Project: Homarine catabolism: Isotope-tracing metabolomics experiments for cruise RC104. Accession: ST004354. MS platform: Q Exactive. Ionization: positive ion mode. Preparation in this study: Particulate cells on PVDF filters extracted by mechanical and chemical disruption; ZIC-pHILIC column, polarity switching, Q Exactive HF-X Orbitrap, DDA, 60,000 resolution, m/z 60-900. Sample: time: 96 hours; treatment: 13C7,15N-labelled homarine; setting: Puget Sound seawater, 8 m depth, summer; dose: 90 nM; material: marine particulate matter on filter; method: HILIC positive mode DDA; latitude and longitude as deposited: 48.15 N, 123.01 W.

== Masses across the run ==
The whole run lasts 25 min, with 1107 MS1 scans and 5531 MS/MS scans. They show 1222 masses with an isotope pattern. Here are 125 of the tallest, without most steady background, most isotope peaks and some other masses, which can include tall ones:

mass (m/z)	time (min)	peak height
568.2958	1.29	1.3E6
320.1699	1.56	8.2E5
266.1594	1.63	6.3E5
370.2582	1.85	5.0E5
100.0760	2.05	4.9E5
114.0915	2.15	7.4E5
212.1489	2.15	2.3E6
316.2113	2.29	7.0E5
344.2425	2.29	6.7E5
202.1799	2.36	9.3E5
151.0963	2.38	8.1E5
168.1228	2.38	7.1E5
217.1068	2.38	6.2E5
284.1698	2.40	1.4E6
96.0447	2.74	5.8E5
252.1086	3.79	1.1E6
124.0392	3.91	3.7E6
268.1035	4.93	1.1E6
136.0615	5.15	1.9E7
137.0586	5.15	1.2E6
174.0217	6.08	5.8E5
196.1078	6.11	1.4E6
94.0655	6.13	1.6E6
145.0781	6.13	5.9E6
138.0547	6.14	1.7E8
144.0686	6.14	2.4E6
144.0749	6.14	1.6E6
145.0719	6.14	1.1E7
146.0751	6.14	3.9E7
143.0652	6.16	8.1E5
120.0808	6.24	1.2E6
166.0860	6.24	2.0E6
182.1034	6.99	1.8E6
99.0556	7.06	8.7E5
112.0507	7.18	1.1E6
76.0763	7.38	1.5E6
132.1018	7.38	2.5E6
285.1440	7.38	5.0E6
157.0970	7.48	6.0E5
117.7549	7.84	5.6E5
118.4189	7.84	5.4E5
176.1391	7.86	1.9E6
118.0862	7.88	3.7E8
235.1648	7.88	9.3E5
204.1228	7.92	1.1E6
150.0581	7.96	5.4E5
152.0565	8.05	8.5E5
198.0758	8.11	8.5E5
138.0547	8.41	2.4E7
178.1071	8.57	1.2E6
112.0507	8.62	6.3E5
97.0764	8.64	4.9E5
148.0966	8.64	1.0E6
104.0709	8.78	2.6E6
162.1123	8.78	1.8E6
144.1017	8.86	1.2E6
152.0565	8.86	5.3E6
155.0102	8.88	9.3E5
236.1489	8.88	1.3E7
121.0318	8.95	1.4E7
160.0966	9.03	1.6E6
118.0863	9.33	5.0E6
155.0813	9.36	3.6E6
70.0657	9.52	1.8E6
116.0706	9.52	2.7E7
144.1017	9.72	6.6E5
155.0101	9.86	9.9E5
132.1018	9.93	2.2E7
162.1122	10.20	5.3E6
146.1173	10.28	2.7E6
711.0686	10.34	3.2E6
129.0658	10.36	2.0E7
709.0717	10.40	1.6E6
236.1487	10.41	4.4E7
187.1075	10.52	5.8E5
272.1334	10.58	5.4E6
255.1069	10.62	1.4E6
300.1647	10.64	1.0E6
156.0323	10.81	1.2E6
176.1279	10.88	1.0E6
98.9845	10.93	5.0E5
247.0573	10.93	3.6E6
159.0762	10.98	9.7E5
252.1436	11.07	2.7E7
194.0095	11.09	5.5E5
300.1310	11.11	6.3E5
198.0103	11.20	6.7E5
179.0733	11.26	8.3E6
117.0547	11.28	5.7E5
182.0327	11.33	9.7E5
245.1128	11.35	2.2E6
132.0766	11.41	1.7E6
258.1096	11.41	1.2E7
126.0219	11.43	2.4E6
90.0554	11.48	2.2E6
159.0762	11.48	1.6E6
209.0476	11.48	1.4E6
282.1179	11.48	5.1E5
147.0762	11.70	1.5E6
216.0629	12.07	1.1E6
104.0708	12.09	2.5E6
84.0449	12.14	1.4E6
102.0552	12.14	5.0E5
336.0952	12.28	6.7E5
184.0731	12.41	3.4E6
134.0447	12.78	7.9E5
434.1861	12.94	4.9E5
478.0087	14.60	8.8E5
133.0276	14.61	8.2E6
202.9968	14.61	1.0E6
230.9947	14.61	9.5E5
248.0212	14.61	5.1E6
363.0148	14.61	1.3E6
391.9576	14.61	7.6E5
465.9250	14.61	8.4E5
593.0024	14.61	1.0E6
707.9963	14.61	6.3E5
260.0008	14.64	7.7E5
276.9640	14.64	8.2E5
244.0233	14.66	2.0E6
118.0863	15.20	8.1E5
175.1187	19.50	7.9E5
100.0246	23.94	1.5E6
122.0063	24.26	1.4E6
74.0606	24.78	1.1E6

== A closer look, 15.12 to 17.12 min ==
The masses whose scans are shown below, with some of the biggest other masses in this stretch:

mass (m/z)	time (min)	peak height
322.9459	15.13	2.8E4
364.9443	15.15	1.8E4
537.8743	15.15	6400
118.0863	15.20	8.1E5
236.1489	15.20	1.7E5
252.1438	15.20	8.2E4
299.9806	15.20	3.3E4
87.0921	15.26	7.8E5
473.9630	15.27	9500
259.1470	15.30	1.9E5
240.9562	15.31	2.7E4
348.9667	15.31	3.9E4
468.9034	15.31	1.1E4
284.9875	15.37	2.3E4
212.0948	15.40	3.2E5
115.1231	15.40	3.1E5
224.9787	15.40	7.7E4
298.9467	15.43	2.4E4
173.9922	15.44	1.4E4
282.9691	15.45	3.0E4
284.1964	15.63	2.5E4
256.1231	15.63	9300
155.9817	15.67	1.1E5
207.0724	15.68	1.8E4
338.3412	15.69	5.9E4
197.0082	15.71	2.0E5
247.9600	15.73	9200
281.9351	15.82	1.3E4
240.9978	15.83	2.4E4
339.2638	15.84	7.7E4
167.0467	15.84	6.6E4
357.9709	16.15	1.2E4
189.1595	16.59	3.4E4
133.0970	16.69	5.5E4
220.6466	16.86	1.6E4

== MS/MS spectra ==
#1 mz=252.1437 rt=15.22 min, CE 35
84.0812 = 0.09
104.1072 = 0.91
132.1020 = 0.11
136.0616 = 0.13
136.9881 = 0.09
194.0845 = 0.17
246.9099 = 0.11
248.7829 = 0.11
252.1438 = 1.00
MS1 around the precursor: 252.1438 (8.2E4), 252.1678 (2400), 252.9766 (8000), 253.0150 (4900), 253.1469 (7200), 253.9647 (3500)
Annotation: Formula candidates: C10H22NO6+, score 0.56. Under C10H22NO6+: assigned ions: 136.0616 C4H10NO4+, 132.1020 C6H14NO2+, 104.1072 C5H14NO+, 84.0812 C5H10N+.

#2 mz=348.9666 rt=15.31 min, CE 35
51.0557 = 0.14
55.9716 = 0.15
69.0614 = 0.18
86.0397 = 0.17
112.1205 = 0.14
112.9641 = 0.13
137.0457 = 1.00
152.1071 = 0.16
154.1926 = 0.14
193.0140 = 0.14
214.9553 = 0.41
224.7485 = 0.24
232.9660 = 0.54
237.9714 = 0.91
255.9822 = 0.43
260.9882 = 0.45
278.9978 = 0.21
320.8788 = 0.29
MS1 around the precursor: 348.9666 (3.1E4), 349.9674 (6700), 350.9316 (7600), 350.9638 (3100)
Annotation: Reads as inorganic or metal-containing ion. A better scan would help confirm this.

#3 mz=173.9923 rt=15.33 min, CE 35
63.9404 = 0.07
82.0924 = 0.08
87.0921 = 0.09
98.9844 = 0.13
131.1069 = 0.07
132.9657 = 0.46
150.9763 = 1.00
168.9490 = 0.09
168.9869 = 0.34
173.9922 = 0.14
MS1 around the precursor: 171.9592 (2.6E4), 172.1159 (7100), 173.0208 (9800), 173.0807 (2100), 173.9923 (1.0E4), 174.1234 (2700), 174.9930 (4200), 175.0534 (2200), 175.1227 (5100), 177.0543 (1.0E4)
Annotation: Reads as inorganic or metal-containing ion.

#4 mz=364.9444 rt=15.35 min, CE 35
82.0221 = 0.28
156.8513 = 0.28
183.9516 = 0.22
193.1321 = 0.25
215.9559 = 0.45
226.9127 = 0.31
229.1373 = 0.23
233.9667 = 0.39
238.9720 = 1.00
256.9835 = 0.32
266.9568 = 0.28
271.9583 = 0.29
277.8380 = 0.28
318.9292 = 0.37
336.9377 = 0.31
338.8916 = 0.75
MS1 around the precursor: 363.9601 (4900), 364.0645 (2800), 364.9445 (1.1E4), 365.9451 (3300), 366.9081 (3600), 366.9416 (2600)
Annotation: Reads as inorganic or metal-containing ion.

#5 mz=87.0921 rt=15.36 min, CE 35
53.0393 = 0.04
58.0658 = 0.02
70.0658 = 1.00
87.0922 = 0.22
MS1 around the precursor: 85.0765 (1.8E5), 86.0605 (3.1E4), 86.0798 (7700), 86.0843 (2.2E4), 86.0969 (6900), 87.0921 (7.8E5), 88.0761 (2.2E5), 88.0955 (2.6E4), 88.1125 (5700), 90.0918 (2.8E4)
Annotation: C4H11N2+; most likely C4H10N2 as [M+H]+. No structure assigned.
Annotated peaks: 70.0658 C4H8N+ (loss of NH3); 87.0922 C4H11N2+ (precursor)
Possible structures for C4H10N2 [M+H]+ (probability): 2-methylprop-1-ene-1,1-diamine, CC(C)=C(N)N (11%); 1-imino-2-methylpropan-2-amine, CC(C)(N)C=N (4%); but-3-ene-1,1-diamine, C=CCC(N)N (4%); 2-(methylideneamino)propan-2-amine, C=NC(C)(C)N (4%); pyrrolidin-3-amine, NC1CCNC1 (3%); not listed (74%)

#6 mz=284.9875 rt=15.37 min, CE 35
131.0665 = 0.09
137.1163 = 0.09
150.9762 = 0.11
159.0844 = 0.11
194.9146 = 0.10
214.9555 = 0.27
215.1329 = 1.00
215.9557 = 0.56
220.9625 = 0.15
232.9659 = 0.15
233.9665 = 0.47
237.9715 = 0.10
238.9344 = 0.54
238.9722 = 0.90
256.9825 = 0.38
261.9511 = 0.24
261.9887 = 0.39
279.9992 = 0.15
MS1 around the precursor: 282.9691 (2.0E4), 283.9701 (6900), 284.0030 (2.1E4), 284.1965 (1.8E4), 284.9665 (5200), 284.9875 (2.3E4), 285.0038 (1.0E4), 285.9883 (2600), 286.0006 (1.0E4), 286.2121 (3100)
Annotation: Reads as inorganic or metal-containing ion.

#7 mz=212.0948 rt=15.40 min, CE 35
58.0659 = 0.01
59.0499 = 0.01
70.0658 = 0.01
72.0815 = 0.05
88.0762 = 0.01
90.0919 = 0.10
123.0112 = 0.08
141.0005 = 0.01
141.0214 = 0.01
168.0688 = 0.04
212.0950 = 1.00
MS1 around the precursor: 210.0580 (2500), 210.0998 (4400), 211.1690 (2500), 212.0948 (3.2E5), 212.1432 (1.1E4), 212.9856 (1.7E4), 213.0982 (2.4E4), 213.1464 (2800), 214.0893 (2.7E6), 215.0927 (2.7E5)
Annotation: Ion formula C7H18NO4S+; adduct and structure open. Likely class: Organic sulfonic acids and derivatives.
Annotated peaks: 58.0659 C3H8N+ (loss of C4H10O4S); 59.0499 C3H7O+ (loss of C4H11NO3S); 70.0658 C4H8N+; 72.0815 C4H10N+ (loss of C3H8O4S); 88.0762 C4H10NO+ (loss of C3H8O3S); 90.0919 C4H12NO+ (loss of C3H6O3S); 123.0112 C3H7O3S+ (loss of C4H11NO); 141.0214 C3H9O4S+ (loss of C4H9N); 168.0688 C5H14NO3S+ (loss of C2H4O); 212.0950 C7H18NO4S+ (precursor)

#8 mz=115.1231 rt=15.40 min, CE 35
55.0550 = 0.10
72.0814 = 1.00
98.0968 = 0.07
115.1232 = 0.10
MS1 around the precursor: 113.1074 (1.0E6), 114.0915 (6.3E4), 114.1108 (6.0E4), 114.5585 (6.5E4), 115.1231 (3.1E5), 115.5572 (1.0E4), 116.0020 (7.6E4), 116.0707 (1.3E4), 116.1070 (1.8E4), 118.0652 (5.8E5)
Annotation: C6H15N2+; most likely C6H14N2 as [M+H]+. No structure assigned.
Annotated peaks: 55.0550 C4H7+ (loss of C2H8N2); 72.0814 C4H10N+ (loss of C2H5N); 98.0968 C6H12N+ (loss of NH3); 115.1232 C6H15N2+ (precursor)
Possible structures for C6H14N2 [M+H]+ (probability): 2,4,5-trimethylimidazolidine, CC1NC(C)C(C)N1 (5%); 2-methyl-1,3-diazepane, CC1NCCCCN1 (4%); N'-ethenylbutane-1,4-diamine, C=CNCCCCN (4%); 2-(aziridin-1-yl)-2-methylpropan-1-amine, CC(C)(CN)N1CC1 (3%); not listed (84%)

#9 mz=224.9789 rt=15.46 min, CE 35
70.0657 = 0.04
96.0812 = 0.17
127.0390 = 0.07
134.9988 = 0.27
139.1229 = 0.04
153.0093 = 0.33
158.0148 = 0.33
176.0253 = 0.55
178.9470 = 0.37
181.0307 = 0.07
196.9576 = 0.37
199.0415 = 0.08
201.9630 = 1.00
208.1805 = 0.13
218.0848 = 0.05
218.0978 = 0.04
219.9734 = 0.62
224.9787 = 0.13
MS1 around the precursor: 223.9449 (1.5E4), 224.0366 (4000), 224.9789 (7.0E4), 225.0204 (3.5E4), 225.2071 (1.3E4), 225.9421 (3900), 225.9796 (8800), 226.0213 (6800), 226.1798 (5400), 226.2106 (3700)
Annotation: No confident match or formula.

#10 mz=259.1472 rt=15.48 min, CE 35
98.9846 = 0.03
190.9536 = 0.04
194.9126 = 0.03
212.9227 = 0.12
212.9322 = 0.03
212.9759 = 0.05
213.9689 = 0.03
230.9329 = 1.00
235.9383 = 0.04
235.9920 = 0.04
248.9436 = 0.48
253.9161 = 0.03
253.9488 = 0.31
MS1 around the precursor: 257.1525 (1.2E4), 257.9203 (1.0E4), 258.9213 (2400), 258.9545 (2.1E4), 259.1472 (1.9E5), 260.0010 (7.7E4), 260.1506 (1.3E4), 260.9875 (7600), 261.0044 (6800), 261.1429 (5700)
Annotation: Reads as inorganic or metal-containing ion.

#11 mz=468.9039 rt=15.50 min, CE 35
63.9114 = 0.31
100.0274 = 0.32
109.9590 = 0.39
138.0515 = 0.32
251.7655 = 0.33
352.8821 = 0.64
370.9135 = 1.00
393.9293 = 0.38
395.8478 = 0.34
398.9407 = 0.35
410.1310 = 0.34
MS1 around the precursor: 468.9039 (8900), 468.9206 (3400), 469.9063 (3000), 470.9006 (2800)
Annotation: Reads as inorganic or metal-containing ion.

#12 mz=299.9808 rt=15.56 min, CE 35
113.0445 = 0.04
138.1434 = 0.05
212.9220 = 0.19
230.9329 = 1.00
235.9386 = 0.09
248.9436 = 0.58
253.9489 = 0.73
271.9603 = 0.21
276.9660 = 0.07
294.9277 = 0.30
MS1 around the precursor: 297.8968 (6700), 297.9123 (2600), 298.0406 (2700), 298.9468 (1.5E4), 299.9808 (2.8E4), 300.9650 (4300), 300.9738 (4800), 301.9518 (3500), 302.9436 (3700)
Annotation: Reads as inorganic or metal-containing ion.

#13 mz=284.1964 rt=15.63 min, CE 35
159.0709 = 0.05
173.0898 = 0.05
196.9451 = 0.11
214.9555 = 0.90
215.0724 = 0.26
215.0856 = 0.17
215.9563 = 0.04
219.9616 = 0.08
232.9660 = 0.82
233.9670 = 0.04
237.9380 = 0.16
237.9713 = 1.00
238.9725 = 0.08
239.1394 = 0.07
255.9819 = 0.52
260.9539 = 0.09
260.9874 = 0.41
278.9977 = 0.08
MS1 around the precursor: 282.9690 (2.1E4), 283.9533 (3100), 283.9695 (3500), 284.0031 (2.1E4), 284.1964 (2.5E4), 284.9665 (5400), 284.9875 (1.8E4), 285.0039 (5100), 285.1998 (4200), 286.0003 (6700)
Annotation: Reads as inorganic or metal-containing ion. The spectrum may be mixed.

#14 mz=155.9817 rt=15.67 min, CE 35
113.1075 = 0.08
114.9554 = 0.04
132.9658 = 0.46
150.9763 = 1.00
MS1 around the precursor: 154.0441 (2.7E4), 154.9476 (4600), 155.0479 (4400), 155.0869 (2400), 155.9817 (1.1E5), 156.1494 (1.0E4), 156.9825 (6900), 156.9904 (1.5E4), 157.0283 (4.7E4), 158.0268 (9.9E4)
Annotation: Reads as inorganic or metal-containing ion.

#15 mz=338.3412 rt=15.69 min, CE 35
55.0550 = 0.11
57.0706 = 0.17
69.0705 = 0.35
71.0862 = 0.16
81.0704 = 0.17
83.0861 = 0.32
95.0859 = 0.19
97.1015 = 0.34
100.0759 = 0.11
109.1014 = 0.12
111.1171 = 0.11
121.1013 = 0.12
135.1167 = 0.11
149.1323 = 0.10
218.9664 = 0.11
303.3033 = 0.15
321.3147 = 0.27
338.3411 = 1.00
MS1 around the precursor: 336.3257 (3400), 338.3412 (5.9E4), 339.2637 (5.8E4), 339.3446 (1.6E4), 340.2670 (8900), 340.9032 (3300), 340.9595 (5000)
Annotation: C22H44NO+; most likely C22H43NO as [M+H]+. No structure assigned. Likely class: Fatty Acyls.
Annotated peaks: 55.0550 C4H7+; 57.0706 C4H9+; 69.0705 C5H9+; 71.0862 C5H11+; 81.0704 C6H9+; 83.0861 C6H11+; 95.0859 C7H11+; 97.1015 C7H13+; 100.0759 C5H10NO+; 109.1014 C8H13+; 111.1171 C8H15+; 121.1013 C9H13+; 135.1167 C10H15+; 149.1323 C11H17+; 338.3411 C22H44NO+ (precursor)

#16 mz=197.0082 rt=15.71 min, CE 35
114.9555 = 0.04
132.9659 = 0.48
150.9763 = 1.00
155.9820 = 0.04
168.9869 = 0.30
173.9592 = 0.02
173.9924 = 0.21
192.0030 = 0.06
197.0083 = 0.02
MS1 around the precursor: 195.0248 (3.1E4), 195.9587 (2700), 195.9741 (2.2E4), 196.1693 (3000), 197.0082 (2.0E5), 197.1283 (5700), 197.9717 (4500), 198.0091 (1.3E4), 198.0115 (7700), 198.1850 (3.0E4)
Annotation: Reads as inorganic or metal-containing ion.

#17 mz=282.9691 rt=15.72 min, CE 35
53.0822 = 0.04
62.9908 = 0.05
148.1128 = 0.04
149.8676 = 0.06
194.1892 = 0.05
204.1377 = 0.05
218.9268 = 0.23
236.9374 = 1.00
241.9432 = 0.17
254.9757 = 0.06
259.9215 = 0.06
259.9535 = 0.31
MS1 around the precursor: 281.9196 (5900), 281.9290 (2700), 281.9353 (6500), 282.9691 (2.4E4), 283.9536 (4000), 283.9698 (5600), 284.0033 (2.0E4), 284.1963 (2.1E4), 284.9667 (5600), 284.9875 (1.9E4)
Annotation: Reads as inorganic or metal-containing ion.

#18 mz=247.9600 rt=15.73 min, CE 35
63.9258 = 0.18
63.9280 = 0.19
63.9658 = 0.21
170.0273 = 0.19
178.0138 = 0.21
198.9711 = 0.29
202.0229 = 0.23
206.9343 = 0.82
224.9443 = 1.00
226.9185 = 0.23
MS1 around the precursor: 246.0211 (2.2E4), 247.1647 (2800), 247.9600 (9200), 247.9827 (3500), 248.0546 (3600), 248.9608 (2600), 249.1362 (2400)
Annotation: Reads as inorganic or metal-containing ion.

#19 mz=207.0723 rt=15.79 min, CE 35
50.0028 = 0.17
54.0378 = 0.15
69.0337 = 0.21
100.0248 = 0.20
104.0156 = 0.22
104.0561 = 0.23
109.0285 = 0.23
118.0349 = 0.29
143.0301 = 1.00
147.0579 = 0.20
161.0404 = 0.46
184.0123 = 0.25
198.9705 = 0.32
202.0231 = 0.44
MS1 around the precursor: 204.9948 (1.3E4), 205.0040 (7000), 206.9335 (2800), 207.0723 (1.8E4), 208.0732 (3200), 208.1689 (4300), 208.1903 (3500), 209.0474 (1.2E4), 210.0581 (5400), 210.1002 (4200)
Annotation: Small ions: 109.0285 C6H5O2+, 69.0337 C4H5O+.

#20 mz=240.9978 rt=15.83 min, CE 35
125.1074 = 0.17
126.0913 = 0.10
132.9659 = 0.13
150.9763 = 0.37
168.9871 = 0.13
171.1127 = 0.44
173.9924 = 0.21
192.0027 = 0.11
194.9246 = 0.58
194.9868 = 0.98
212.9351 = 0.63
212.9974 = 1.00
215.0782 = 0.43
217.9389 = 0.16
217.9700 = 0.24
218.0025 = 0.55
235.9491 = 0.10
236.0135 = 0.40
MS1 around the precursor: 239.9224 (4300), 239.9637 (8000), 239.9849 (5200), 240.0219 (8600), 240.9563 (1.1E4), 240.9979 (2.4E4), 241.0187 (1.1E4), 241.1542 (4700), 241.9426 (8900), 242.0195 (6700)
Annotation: Not annotated. The spectrum may be mixed.

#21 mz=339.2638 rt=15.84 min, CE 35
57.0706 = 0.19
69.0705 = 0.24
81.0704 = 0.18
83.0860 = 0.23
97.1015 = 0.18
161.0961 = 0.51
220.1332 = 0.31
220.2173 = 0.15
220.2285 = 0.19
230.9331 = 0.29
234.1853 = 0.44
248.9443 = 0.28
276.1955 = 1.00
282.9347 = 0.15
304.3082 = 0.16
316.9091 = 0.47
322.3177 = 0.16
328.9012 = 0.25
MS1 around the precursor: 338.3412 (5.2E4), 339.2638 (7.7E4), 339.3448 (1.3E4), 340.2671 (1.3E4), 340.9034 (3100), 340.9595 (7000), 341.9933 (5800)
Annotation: Tentative composition C19H35N2O3+.
Annotated peaks: 57.0706 C4H9+; 69.0705 C5H9+; 81.0704 C6H9+; 83.0860 C6H11+; 97.1015 C7H13+; 161.0961 C11H13O+; 234.1853 C15H24NO+ (loss of C4H11NO2); 276.1955 C17H26NO2+

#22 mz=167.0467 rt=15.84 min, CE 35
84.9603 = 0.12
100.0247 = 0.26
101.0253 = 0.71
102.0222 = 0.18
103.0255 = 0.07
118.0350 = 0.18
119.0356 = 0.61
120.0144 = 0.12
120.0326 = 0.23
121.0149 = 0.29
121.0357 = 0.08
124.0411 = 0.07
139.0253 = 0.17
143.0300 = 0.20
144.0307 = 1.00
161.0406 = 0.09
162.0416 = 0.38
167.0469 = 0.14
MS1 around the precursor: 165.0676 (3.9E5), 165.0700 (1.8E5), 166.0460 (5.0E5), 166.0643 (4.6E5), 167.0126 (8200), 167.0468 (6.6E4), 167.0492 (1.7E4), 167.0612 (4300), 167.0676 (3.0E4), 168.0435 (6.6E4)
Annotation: No annotation. The spectrum may be mixed.

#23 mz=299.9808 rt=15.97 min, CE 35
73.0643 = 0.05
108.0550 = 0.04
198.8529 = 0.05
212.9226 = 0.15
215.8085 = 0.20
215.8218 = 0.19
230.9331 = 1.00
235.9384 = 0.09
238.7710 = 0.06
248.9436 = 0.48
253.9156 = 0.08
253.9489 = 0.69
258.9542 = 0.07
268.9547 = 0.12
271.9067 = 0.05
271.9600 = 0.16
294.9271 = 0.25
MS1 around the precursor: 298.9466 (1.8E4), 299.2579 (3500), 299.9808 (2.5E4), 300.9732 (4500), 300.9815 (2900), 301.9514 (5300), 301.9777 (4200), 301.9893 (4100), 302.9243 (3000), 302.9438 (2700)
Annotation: Reads as inorganic or metal-containing ion.

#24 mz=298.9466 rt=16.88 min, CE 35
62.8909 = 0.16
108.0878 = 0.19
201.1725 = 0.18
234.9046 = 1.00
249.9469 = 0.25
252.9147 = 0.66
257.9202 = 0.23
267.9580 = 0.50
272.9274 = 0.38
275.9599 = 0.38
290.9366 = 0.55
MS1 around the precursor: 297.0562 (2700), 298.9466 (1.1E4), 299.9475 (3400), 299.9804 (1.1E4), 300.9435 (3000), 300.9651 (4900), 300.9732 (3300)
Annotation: Reads as inorganic or metal-containing ion.

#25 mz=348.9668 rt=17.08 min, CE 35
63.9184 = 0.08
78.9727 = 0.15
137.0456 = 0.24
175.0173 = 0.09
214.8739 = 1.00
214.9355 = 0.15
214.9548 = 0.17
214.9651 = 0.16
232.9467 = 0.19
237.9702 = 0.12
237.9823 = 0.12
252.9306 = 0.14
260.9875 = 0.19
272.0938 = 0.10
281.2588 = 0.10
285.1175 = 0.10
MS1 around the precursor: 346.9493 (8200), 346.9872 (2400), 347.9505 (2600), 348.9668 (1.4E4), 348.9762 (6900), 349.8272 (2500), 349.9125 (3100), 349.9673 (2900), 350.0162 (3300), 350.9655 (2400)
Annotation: Reads as inorganic or metal-containing ion.

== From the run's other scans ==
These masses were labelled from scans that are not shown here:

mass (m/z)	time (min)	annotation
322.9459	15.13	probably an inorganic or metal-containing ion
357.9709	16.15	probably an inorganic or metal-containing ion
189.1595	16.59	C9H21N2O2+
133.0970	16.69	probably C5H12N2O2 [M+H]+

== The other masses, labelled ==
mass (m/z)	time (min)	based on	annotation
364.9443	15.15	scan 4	probably an inorganic or metal-containing ion
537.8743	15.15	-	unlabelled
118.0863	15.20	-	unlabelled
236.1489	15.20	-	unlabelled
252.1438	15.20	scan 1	unlabelled
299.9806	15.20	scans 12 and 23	probably an inorganic or metal-containing ion
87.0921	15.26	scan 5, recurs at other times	probably C4H10N2 [M+H]+ (perhaps background, or a peak's tail)
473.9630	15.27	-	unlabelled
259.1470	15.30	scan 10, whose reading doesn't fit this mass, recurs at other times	unlabelled (perhaps background, or a peak's tail)
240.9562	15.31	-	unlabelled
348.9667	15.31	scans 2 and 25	probably an inorganic or metal-containing ion
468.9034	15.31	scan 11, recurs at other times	probably an inorganic or metal-containing ion (perhaps background, or a peak's tail)
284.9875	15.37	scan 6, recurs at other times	probably an inorganic or metal-containing ion (perhaps background, or a peak's tail)
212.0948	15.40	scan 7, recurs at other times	C7H18NO4S+ (perhaps background, or a peak's tail)
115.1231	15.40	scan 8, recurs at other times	probably C6H14N2 [M+H]+ (perhaps background, or a peak's tail)
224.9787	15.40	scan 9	unlabelled
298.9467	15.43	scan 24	probably an inorganic or metal-containing ion
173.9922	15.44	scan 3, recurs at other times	probably an inorganic or metal-containing ion (perhaps background, or a peak's tail)
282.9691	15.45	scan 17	probably an inorganic or metal-containing ion
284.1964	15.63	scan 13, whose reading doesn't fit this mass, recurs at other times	unlabelled (perhaps background, or a peak's tail)
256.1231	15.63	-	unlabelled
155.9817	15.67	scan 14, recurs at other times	probably an inorganic or metal-containing ion (perhaps background, or a peak's tail)
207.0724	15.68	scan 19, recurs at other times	unlabelled (perhaps background, or a peak's tail)
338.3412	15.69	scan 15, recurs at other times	probably C22H43NO [M+H]+ (perhaps background, or a peak's tail)
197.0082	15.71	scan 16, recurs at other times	probably an inorganic or metal-containing ion (perhaps background, or a peak's tail)
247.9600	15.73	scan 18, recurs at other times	probably an inorganic or metal-containing ion (perhaps background, or a peak's tail)
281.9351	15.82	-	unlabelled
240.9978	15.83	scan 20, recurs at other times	unlabelled (perhaps background, or a peak's tail)
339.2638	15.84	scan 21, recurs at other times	tentatively C19H35N2O3+ (perhaps background, or a peak's tail)
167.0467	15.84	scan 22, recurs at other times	unlabelled (perhaps background, or a peak's tail)
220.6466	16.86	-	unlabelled